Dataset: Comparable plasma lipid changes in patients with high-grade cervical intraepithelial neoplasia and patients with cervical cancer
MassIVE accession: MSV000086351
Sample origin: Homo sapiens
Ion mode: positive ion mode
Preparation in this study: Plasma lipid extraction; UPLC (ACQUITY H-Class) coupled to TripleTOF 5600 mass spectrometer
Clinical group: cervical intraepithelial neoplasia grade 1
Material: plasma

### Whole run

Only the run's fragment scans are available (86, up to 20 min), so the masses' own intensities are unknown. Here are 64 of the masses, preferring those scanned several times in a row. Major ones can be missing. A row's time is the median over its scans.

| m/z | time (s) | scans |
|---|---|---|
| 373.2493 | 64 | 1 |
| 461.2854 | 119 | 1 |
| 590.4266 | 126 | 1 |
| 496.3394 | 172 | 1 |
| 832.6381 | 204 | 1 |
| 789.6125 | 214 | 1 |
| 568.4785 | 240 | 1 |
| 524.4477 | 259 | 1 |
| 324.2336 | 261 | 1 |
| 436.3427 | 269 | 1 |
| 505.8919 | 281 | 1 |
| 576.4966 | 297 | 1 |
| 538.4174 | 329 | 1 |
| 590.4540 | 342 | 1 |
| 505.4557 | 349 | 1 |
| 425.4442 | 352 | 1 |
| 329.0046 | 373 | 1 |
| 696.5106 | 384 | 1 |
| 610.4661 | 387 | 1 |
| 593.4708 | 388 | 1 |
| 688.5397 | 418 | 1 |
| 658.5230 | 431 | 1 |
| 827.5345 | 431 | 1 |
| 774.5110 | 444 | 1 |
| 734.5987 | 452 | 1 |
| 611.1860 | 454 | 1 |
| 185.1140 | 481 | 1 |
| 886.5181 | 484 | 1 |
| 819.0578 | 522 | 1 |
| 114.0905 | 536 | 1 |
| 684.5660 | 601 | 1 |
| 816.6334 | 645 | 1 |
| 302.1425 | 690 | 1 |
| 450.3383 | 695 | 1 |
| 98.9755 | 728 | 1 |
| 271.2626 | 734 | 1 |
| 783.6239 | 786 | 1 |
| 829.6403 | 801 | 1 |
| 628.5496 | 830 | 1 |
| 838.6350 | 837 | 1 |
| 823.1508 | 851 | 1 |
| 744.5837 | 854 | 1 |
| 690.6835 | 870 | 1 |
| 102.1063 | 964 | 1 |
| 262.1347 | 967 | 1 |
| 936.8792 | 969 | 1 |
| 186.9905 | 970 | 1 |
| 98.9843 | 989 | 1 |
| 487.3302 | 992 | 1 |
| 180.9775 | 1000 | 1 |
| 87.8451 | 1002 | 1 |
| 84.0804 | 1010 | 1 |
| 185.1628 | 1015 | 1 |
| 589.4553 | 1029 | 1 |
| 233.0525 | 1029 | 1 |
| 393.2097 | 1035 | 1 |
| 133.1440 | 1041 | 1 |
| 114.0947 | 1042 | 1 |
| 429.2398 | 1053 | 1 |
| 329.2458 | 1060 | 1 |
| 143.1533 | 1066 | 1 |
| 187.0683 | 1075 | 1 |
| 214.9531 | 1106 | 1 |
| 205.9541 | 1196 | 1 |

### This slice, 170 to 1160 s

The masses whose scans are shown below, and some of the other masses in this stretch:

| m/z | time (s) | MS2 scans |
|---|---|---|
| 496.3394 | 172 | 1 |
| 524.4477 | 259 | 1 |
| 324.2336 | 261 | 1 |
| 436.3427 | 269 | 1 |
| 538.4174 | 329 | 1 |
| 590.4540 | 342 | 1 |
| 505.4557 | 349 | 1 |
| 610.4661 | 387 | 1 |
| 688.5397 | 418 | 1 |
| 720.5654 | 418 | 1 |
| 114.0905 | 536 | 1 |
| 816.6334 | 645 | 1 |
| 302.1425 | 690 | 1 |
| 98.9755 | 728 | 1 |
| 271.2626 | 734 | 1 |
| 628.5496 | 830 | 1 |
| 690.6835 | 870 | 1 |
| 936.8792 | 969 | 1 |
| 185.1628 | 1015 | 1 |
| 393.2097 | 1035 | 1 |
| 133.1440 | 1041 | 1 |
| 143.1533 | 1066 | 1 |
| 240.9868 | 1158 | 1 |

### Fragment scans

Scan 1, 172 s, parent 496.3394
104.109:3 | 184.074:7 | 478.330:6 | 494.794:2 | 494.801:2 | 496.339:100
Losses from the precursor: H2O to 478.330. Best ion formula, uncertain: C24H51NO7P+.

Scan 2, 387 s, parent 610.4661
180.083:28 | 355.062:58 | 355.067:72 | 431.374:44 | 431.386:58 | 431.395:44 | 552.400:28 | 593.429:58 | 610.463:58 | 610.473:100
Best ion formula, uncertain: C35H64NO7+. The call may need more than this one scan.

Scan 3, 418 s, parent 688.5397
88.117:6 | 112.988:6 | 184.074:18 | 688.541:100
Tentatively the lipid SM 32:3;O2 (C37H71N2O6P, [M+NH4]+).

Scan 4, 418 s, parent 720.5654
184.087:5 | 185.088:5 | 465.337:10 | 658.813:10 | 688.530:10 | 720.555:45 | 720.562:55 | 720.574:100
Best ion formula, uncertain: C39H80N2O7P+. The selected precursor is its M+1 isotope peak.

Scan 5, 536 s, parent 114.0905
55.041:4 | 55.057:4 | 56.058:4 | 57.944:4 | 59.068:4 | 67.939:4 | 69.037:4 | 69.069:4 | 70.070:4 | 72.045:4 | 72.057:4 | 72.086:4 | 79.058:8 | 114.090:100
Losses from the precursor: CH3NO to 69.069. Ion formula C6H12NO+; adduct and structure open. A better scan would help confirm this.

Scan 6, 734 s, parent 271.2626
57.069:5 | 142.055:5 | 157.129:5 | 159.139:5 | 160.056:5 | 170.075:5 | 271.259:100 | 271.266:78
Fragments: 159.139 C9H19O2+, 57.069 C4H9+. Best ion formula, uncertain: C17H35O2+.

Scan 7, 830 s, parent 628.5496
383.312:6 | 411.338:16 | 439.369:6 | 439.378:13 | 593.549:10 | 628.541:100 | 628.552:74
Ion formula C37H74NO6+; adduct and structure open.

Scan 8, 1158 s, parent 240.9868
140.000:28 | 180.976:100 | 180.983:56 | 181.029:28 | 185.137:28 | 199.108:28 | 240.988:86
Reads as inorganic or metal-containing ion.

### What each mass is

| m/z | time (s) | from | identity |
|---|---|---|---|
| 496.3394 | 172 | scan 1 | tentatively C24H51NO7P+ |
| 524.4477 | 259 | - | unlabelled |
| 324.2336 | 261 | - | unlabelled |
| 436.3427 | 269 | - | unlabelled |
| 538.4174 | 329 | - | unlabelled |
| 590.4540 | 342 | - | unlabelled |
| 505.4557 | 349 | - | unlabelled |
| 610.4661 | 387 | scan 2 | tentatively C35H64NO7+ |
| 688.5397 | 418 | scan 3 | tentatively SM 32:3;O2, C37H71N2O6P [M+NH4]+ |
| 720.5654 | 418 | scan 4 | perhaps an isotope peak of C39H80N2O7P+ |
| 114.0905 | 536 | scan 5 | probably C6H12NO+ |
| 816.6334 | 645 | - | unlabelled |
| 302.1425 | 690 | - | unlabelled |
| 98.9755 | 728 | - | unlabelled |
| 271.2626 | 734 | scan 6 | tentatively C17H35O2+ |
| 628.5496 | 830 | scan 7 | C37H74NO6+ |
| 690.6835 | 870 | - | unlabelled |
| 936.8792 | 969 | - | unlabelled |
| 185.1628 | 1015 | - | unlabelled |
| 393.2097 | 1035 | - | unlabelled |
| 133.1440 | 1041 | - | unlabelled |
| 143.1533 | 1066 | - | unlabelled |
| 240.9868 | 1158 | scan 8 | probably an inorganic or metal-containing ion |